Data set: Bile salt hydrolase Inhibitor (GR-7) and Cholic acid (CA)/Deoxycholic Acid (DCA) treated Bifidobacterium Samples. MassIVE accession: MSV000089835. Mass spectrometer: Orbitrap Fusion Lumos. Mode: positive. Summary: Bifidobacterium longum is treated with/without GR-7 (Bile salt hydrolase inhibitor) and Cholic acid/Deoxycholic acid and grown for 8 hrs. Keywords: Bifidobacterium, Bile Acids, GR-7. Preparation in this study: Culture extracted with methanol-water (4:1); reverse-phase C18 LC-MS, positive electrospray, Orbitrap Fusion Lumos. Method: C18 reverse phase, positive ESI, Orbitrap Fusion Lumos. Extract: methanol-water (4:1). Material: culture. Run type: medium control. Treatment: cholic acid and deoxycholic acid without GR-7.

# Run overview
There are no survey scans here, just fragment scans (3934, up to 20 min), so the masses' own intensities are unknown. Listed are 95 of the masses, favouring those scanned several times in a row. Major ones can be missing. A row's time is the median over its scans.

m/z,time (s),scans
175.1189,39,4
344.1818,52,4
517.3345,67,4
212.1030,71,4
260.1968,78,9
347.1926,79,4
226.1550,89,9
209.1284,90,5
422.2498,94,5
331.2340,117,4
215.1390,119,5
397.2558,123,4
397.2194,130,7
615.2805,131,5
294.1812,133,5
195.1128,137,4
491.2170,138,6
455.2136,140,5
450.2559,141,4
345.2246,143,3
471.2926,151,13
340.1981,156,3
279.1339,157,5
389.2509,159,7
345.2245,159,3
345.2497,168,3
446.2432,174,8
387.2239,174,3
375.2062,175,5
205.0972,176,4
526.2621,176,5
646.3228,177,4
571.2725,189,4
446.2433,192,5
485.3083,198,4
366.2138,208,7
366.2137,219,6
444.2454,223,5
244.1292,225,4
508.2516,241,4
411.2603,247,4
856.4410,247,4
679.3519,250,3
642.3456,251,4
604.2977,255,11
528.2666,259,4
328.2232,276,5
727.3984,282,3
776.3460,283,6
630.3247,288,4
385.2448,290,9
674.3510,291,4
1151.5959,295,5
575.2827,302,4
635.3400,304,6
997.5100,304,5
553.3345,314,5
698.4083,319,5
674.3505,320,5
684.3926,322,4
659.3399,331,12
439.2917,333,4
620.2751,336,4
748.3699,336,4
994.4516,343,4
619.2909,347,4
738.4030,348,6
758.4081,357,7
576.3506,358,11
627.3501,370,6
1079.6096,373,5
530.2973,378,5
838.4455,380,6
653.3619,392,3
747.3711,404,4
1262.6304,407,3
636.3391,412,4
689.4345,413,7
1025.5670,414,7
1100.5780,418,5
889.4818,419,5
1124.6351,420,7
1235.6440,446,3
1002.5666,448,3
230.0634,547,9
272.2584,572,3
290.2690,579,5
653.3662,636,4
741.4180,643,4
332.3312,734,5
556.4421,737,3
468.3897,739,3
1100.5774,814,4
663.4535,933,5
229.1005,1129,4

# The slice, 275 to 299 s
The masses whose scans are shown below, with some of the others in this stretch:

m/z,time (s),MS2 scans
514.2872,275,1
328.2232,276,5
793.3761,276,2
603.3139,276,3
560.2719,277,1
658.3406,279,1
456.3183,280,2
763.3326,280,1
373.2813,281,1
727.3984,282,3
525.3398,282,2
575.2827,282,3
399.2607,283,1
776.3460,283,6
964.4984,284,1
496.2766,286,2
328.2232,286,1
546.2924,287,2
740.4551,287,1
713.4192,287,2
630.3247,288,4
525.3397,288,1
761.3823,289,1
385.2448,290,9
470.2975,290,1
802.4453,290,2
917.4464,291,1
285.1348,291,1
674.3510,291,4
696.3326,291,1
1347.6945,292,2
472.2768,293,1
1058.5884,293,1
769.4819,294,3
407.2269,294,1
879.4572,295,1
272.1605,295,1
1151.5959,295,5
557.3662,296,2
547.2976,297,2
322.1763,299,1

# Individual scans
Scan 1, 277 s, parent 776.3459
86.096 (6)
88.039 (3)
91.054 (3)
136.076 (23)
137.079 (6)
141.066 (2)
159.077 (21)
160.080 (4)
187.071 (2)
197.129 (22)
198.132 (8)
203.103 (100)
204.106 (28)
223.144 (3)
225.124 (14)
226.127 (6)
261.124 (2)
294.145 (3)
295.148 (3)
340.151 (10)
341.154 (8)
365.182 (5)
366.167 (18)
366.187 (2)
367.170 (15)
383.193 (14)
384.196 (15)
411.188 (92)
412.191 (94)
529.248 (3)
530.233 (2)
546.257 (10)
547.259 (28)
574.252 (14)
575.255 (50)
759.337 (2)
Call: Ion C35H50N7O13+, likely [M+H]+ of C35H49N7O13; structure open.
Peak assignments:
  86.096 C5H12N+
  136.076 C8H10NO+
  159.077 C6H11N2O3+
  197.129 C10H17N2O2+
  225.124 C11H17N2O3+
  341.154 C24H21O2+
  365.182 C17H25N4O5+
  367.170 C26H23O2+
  384.196 C26H26NO2+
  411.188 C18H27N4O7+
  575.255 C24H39N4O12+

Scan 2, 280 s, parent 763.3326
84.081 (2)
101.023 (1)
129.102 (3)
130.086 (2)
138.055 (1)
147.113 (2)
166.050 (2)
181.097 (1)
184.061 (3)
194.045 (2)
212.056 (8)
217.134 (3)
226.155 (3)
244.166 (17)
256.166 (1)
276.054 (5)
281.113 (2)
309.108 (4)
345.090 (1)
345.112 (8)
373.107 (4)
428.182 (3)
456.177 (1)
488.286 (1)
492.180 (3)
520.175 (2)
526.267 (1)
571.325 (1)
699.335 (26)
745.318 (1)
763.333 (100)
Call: Tentative composition C35H51N6O11S+.
Peak assignments:
  84.081 C5H10N+
  129.102 C6H13N2O+
  130.086 C6H12NO2+
  147.113 C6H15N2O2+
  166.050 C8H8NO3+
  184.061 C8H10NO4+
  194.045 C9H8NO4+
  212.056 C9H10NO5+
  217.134 C13H17N2O+
  226.155 C11H20N3O2+
  244.166 C11H22N3O3+
  281.113 C13H17N2O5+
  492.180 C23H30N3O7S+
  520.175 C24H30N3O8S+
  699.335 C34H47N6O10+ (loss of CH4OS)
  763.333 C35H51N6O11S+ precursor

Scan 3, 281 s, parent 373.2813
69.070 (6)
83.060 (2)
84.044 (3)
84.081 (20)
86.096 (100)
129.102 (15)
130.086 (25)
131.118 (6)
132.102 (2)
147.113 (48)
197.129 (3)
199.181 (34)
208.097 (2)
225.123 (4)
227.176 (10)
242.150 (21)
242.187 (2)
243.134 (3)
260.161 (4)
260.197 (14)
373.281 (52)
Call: [M+H]+ of C18H36N4O4. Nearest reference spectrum isoleucylisoleucyllysine, CCC(C)C(N)C(=O)NC(C(=O)NC(CCCCN)C(=O)O)C(C)CC; the fit is partial, so an isomer is as likely. Compound class: Polypeptides.
Peak assignments:
  84.044 C4H6NO+
  84.081 C5H10N+
  86.096 C5H12N+
  129.102 C6H13N2O+
  130.086 C6H12NO2+
  147.113 C6H15N2O2+
  199.181 C11H23N2O+
  227.176 C12H23N2O2+
  242.187 C12H24N3O2+
  260.197 C12H26N3O3+
  373.281 C18H37N4O4+ precursor

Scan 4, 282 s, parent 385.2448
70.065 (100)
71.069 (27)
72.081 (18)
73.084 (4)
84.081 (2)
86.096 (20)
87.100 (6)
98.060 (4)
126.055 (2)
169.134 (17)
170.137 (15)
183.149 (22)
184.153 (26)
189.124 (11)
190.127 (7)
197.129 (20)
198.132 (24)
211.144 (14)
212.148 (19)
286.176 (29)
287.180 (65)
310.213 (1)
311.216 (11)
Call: Ion C18H33N4O5+, likely [M+H]+ of C18H32N4O5; structure open. Class: Polypeptides.
Peak assignments:
  70.065 C4H8N+
  72.081 C4H10N+
  86.096 C5H12N+
  169.134 C9H17N2O+
  183.149 C10H19N2O+
  189.124 C8H17N2O3+
  197.129 C10H17N2O2+
  211.144 C11H19N2O2+
  286.176 C13H24N3O4+ (loss of C5H9NO)

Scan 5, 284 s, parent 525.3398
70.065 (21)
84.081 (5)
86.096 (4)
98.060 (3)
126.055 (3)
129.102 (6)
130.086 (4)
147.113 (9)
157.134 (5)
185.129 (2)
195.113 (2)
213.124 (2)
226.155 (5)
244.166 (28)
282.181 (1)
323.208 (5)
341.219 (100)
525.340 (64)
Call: Ion C25H45N6O6+, likely [M+H]+ of C25H44N6O6; structure open.
Ranked candidates for C25H44N6O6 [M+H]+:
  CCC(C)C(NC(=O)C(C)N)C(=O)N1CCCC1C(=O)N1CCCC1C(=O)NC(CCCCN)C(=O)O (in silico): 0.15
  CC(C)CC(NC(=O)C(C)N)C(=O)N1CCCC1C(=O)N1CCCC1C(=O)NC(CCCCN)C(=O)O (in silico): 0.09
  not listed: 0.76
Peak assignments:
  70.065 C4H8N+
  84.081 C5H10N+
  86.096 C5H12N+
  129.102 C6H13N2O+
  130.086 C6H12NO2+
  147.113 C6H15N2O2+
  157.134 C8H17N2O+
  226.155 C11H20N3O2+
  244.166 C11H22N3O3+
  323.208 C16H27N4O3+
  341.219 C16H29N4O4+
  525.340 C25H45N6O6+ precursor

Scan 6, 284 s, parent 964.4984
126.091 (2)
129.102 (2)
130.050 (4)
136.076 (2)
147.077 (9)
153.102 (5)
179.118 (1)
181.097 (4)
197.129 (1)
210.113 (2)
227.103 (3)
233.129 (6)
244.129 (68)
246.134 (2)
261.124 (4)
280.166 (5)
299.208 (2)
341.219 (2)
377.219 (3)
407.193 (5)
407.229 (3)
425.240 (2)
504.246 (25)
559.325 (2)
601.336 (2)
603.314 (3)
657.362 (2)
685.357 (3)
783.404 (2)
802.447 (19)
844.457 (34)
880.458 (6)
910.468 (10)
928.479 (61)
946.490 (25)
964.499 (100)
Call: Precursor loses 2 H2O to 928.479, 3 H2O to 910.468, C6H10O5 to 802.447. Low-mass fragments fit 153.102 C8H13N2O+, 147.077 C5H11N2O3+, 130.050 C5H8NO3+.

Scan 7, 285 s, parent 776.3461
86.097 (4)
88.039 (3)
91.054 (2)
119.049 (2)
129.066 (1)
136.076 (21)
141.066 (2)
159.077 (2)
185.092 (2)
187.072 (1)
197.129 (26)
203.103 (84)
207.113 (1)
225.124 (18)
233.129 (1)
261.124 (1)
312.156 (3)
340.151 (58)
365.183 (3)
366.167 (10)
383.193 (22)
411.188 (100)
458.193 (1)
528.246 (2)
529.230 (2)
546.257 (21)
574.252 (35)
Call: Ion C35H50N7O13+, likely [M+H]+ of C35H49N7O13; structure open. Class: Polypeptides.
Ranked candidates for C35H49N7O13 [M+H]+:
  CC(C)CC(NC(=O)C1CCC(=O)N1)C(=O)NC(CC(=O)O)C(=O)NC(C)C(=O)NC(Cc1ccc(O)cc1)C(=O)N1CCCC1C(=O)NC(CO)C(=O)O (in silico): 0.10
  not listed: 0.90
Peak assignments:
  86.097 C5H12N+
  136.076 C8H10NO+
  197.129 C10H17N2O2+
  225.124 C11H17N2O3+
  383.193 C17H27N4O6+
  411.188 C18H27N4O7+

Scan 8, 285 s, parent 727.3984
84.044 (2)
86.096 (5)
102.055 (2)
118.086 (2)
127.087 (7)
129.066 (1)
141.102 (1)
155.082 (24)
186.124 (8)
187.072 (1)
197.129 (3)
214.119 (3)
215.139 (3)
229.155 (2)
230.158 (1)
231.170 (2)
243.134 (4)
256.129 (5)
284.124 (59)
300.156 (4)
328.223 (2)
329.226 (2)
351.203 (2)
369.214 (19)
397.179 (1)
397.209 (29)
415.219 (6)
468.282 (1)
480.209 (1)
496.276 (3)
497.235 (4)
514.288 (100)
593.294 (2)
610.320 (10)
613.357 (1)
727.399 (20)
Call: Ion C32H55N8O11+, likely [M+H]+ of C32H54N8O11; structure open. Class: Carboxylic acids and derivatives.
Ranked candidates for C32H54N8O11 [M+H]+:
  CCC(C)C(NC(=O)C(CCC(=O)O)NC(=O)CNC(=O)C1CCCN1C(=O)C(NC(=O)C(N)CC(N)=O)C(C)C)C(=O)NC(C(=O)O)C(C)C (in silico): 0.08
  CC(C)CC(NC(=O)C(CCC(=O)O)NC(=O)CNC(=O)C1CCCN1C(=O)C(NC(=O)C(N)CC(N)=O)C(C)C)C(=O)NC(C(=O)O)C(C)C (in silico): 0.03
  not listed: 0.89
Peak assignments:
  86.096 C5H12N+
  127.087 C6H11N2O+
  155.082 C7H11N2O2+
  186.124 C8H16N3O2+
  514.288 C23H40N5O8+
  727.399 C32H55N8O11+ precursor

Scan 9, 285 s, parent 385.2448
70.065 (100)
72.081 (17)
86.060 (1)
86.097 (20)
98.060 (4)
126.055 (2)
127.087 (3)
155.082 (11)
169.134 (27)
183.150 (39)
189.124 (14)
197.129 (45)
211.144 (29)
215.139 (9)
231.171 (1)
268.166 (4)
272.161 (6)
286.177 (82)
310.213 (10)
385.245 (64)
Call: Ion C18H33N4O5+, likely [M+H]+ of C18H32N4O5; structure open. Class: Polypeptides.
Ranked candidates for C18H32N4O5 [M+H]+:
  CC(C)CC(NC(=O)C1CCCN1C(=O)C(N)C(C)C)C(=O)NCC(=O)O (in silico): 0.14
  CCC(C)C(NC(=O)C1CCCN1C(=O)C(N)C(C)C)C(=O)NCC(=O)O (in silico): 0.05
  not listed: 0.81
Peak assignments:
  70.065 C4H8N+
  72.081 C4H10N+
  86.097 C5H12N+
  155.082 C7H11N2O2+
  169.134 C9H17N2O+
  183.150 C10H19N2O+
  189.124 C8H17N2O3+
  197.129 C10H17N2O2+
  211.144 C11H19N2O2+
  215.139 C10H19N2O3+
  268.166 C13H22N3O3+
  272.161 C12H22N3O4+
  286.177 C13H24N3O4+ (loss of C5H9NO)
  310.213 C16H28N3O3+ (loss of C2H5NO2)
  385.245 C18H33N4O5+ precursor

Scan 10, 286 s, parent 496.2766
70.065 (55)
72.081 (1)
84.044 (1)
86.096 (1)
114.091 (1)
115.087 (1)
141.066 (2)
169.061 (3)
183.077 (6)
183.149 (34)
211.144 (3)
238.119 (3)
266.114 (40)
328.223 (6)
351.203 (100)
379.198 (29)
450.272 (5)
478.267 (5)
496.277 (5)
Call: Ion C23H38N5O7+, likely [M+H]+ of C23H37N5O7; structure open. Class: Polypeptides.
Ranked candidates for C23H37N5O7 [M+H]+:
  CCC(C)C(NC(=O)C1CCCN1C(=O)CNC(=O)C1CCC(=O)N1)C(=O)NC(C(=O)O)C(C)C (in silico): 0.08
  CC(C)CC(NC(=O)C1CCCN1C(=O)CNC(=O)C1CCC(=O)N1)C(=O)NC(C(=O)O)C(C)C (in silico): 0.06
  not listed: 0.86
Peak assignments:
  70.065 C4H8N+
  183.077 C8H11N2O3+
  183.149 C10H19N2O+
  266.114 C12H16N3O4+
  328.223 C16H30N3O4+
  351.203 C17H27N4O4+
  379.198 C18H27N4O5+
  450.272 C22H36N5O5+ (loss of CH2O2)
  478.267 C23H36N5O6+ (loss of H2O)
  496.277 C23H38N5O7+ precursor

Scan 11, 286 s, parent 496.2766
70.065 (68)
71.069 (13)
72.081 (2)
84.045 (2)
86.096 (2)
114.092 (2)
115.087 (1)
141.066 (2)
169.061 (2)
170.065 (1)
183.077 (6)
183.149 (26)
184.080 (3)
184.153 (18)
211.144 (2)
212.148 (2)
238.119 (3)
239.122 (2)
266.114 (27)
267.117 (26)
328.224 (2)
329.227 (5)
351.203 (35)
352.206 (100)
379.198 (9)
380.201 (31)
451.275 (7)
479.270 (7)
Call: Ion C23H38N5O7+, likely [M+H]+ of C23H37N5O7; structure open. Class: Polypeptides.
Peak assignments:
  70.065 C4H8N+
  183.077 C8H11N2O3+
  183.149 C10H19N2O+
  266.114 C12H16N3O4+
  351.203 C17H27N4O4+
  379.198 C18H27N4O5+

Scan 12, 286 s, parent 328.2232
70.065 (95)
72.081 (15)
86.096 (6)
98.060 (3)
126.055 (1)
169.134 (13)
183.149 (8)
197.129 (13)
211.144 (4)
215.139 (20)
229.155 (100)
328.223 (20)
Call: Tentatively Diprotin B, CC(C)CC(NC(=O)C1CCCN1C(=O)C(N)C(C)C)C(=O)O or a related isomer (C16H29N3O4, [M+H]+).
Ranked candidates for C16H29N3O4 [M+H]+:
  Diprotin B, CC(C)CC(NC(=O)C1CCCN1C(=O)C(N)C(C)C)C(=O)O: 0.30
  CCC(C)C(NC(=O)C1CCCN1C(=O)C(N)C(C)C)C(=O)O: 0.11
  not listed: 0.59
Peak assignments:
  70.065 C4H8N+
  72.081 C4H10N+
  86.096 C5H12N+
  169.134 C9H17N2O+
  183.149 C10H19N2O+
  197.129 C10H17N2O2+
  211.144 C11H19N2O2+
  215.139 C10H19N2O3+
  229.155 C11H21N2O3+ (loss of C5H9NO)
  328.223 C16H30N3O4+ precursor

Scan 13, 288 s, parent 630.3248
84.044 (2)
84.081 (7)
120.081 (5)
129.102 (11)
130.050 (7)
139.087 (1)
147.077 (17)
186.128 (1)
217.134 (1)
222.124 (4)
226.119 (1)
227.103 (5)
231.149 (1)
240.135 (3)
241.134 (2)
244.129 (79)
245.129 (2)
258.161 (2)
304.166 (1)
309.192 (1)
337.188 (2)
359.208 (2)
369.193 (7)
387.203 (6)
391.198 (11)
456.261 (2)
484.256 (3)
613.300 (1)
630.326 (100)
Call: Ion C30H44N7O8+, likely [M+H]+ of C30H43N7O8; structure open.
Ranked candidates for C30H43N7O8 [M+H]+:
  NCCCCC(NC(=O)C1CCC(=O)N1)C(=O)NC(Cc1ccccc1)C(=O)N1CCCC1C(=O)NC(CCC(N)=O)C(=O)O (in silico): 0.23
  not listed: 0.77
Peak assignments:
  84.081 C5H10N+
  120.081 C8H10N+
  129.102 C6H13N2O+
  130.050 C5H8NO3+
  147.077 C5H11N2O3+
  222.124 C11H16N3O2+
  240.135 C11H18N3O3+
  369.193 C20H25N4O3+
  387.203 C20H27N4O4+
  630.326 C30H44N7O8+ precursor

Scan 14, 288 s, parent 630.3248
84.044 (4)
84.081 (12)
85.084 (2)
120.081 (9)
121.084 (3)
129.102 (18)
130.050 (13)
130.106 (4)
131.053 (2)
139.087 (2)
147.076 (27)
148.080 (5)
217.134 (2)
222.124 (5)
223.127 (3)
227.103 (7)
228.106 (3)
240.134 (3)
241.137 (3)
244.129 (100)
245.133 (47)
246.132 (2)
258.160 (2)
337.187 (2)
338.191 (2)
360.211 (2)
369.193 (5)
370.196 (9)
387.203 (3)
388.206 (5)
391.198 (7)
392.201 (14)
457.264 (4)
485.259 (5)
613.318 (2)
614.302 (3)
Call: Ion C30H44N7O8+, likely [M+H]+ of C30H43N7O8; structure open. Class: Polypeptides.
Ranked candidates for C30H43N7O8 [M+H]+:
  NCCCCC(NC(=O)C1CCC(=O)N1)C(=O)NC(Cc1ccccc1)C(=O)N1CCCC1C(=O)NC(CCC(N)=O)C(=O)O (in silico): 0.18
  not listed: 0.82
Peak assignments:
  84.081 C5H10N+
  120.081 C8H10N+
  129.102 C6H13N2O+
  130.050 C5H8NO3+
  147.076 C5H11N2O3+
  222.124 C11H16N3O2+
  227.103 C10H15N2O4+
  244.129 C10H18N3O4+
  369.193 C20H25N4O3+
  391.198 C19H27N4O5+

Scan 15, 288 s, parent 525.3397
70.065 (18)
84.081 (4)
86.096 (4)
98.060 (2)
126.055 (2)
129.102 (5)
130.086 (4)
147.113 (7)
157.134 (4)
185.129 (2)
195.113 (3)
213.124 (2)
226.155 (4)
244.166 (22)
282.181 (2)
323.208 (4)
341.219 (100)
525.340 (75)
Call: Ion C25H45N6O6+, likely [M+H]+ of C25H44N6O6; structure open. Class: Polypeptides.
Ranked candidates for C25H44N6O6 [M+H]+:
  CCC(C)C(NC(=O)C(C)N)C(=O)N1CCCC1C(=O)N1CCCC1C(=O)NC(CCCCN)C(=O)O (in silico): 0.15
  CC(C)CC(NC(=O)C(C)N)C(=O)N1CCCC1C(=O)N1CCCC1C(=O)NC(CCCCN)C(=O)O (in silico): 0.09
  not listed: 0.76
Peak assignments:
  70.065 C4H8N+
  84.081 C5H10N+
  129.102 C6H13N2O+
  130.086 C6H12NO2+
  147.113 C6H15N2O2+
  226.155 C11H20N3O2+
  244.166 C11H22N3O3+
  341.219 C16H29N4O4+
  525.340 C25H45N6O6+ precursor

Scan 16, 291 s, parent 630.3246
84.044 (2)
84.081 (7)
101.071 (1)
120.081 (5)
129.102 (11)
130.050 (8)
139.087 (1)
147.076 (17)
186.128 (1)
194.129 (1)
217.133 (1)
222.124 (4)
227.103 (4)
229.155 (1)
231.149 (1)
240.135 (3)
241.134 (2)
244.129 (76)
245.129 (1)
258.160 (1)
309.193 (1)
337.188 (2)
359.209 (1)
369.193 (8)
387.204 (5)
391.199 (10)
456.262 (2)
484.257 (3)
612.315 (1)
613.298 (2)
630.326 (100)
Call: Ion C30H44N7O8+, likely [M+H]+ of C30H43N7O8; structure open.
Ranked candidates for C30H43N7O8 [M+H]+:
  NCCCCC(NC(=O)C1CCC(=O)N1)C(=O)NC(Cc1ccccc1)C(=O)N1CCCC1C(=O)NC(CCC(N)=O)C(=O)O (in silico): 0.23
  not listed: 0.77
Peak assignments:
  84.081 C5H10N+
  120.081 C8H10N+
  129.102 C6H13N2O+
  130.050 C5H8NO3+
  147.076 C5H11N2O3+
  222.124 C11H16N3O2+
  227.103 C10H15N2O4+
  391.199 C21H29NO6+•
  630.326 C30H44N7O8+ precursor

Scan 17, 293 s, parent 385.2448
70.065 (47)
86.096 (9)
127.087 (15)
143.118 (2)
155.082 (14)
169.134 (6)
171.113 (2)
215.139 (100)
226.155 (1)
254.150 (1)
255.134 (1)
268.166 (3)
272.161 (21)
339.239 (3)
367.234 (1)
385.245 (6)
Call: Ion formula C18H33N4O5+; adduct and structure open. Class: Polypeptides.
Peak assignments:
  70.065 C4H8N+
  86.096 C5H12N+
  127.087 C6H11N2O+
  155.082 C7H11N2O2+
  169.134 C9H17N2O+
  215.139 C10H19N2O3+
  272.161 C12H22N3O4+
  385.245 C18H33N4O5+ precursor

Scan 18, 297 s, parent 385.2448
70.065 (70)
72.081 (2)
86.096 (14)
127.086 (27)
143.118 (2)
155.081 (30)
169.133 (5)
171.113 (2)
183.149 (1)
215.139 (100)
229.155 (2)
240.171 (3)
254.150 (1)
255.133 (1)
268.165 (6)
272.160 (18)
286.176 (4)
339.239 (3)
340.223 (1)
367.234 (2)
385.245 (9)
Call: Ion formula C18H33N4O5+; adduct and structure open. Class: Polypeptides.
Peak assignments:
  70.065 C4H8N+
  86.096 C5H12N+
  127.086 C6H11N2O+
  155.081 C7H11N2O2+
  169.133 C9H17N2O+
  215.139 C10H19N2O3+
  268.165 C13H22N3O3+
  272.160 C12H22N3O4+
  286.176 C13H24N3O4+ (loss of C5H9NO)
  385.245 C18H33N4O5+ precursor

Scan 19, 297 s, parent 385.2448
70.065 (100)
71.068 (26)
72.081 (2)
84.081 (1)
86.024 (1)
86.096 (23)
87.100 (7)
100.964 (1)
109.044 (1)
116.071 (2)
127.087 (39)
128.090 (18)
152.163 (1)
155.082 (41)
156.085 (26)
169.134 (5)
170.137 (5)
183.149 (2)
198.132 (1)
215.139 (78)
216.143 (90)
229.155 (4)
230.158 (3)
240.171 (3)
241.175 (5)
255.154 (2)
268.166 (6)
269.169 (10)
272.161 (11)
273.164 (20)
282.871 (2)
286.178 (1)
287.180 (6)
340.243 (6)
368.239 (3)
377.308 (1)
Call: Ion C18H33N4O5+, likely [M+H]+ of C18H32N4O5; structure open. Class: Polypeptides.
Ranked candidates for C18H32N4O5 [M+H]+:
  CC(C)CC(N)C(=O)NCC(=O)N1CCCC1C(=O)NC(C(=O)O)C(C)C (in silico): 0.06
  CCC(C)C(N)C(=O)NCC(=O)N1CCCC1C(=O)NC(C(=O)O)C(C)C (in silico): 0.04
  not listed: 0.90
Peak assignments:
  70.065 C4H8N+
  86.096 C5H12N+
  127.087 C6H11N2O+
  155.082 C7H11N2O2+
  169.134 C9H17N2O+
  215.139 C10H19N2O3+
  268.166 C13H22N3O3+
  272.161 C12H22N3O4+

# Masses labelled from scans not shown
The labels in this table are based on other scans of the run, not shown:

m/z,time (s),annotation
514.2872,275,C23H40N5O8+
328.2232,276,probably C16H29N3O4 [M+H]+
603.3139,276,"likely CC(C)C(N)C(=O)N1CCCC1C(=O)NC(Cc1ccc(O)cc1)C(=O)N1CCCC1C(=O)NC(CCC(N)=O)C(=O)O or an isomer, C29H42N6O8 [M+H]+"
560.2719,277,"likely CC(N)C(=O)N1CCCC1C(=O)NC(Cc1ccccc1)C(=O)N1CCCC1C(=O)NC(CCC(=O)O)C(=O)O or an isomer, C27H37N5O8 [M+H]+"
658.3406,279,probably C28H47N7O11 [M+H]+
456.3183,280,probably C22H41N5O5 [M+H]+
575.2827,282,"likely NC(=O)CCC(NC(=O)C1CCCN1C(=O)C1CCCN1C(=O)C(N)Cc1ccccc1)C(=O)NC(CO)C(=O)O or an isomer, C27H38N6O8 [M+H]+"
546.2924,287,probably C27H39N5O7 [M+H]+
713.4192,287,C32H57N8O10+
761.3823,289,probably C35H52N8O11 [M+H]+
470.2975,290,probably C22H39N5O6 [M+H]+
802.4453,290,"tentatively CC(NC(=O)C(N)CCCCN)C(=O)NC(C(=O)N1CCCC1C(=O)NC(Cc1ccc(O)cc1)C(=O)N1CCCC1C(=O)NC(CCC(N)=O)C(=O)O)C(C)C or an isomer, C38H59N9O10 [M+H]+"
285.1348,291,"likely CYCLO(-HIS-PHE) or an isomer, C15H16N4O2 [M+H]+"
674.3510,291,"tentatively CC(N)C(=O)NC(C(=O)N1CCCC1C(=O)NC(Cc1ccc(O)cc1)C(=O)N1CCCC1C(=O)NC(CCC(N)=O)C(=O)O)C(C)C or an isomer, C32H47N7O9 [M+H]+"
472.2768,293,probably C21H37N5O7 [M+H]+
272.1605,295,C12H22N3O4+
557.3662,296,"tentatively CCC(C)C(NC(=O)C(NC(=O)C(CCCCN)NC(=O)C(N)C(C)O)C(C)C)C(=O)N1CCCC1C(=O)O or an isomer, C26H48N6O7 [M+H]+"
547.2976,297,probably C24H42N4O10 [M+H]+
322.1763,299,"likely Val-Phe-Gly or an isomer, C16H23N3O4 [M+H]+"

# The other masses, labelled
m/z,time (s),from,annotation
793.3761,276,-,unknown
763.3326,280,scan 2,tentatively C35H51N6O11S+
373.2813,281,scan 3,"tentatively isoleucylisoleucyllysine or an isomer, C18H36N4O4 [M+H]+"
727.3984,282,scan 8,probably C32H54N8O11 [M+H]+
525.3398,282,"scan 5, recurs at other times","probably C25H44N6O6 [M+H]+ (perhaps background, or a peak's tail)"
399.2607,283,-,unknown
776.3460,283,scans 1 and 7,probably C35H49N7O13 [M+H]+
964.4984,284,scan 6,unknown
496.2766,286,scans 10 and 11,probably C23H37N5O7 [M+H]+
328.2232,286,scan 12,"tentatively Diprotin B or an isomer, C16H29N3O4 [M+H]+"
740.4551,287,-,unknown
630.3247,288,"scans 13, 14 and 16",probably C30H43N7O8 [M+H]+
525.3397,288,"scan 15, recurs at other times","probably C25H44N6O6 [M+H]+ (perhaps background, or a peak's tail)"
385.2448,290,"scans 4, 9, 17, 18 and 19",probably C18H32N4O5 [M+H]+
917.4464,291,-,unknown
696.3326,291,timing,probably [M+Na]+ of the molecule that gives 674.3510 (C32H47N7O9)
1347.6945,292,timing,probably [2M+H]+ of the molecule that gives 674.3510 (C32H47N7O9)
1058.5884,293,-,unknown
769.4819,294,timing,probably [2M+H]+ of the molecule that gives 385.2448 (C18H32N4O5)
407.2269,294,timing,probably [M+Na]+ of the molecule that gives 385.2448 (C18H32N4O5)
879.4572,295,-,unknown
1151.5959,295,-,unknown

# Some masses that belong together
- At 290 s, 3 masses probably come from one molecule, C18H32N4O5: 385.2448 [M+H]+, 407.2269 [M+Na]+ and 769.4819 [2M+H]+.
- At 291 s, 3 masses probably come from one molecule, tentatively CC(N)C(=O)NC(C(=O)N1CCCC1C(=O)NC(Cc1ccc(O)cc1)C(=O)N1CCCC1C(=O)NC(CCC(N)=O)C(=O)O)C(C)C or an isomer (C32H47N7O9): 674.3510 [M+H]+, 696.3326 [M+Na]+ and 1347.6945 [2M+H]+.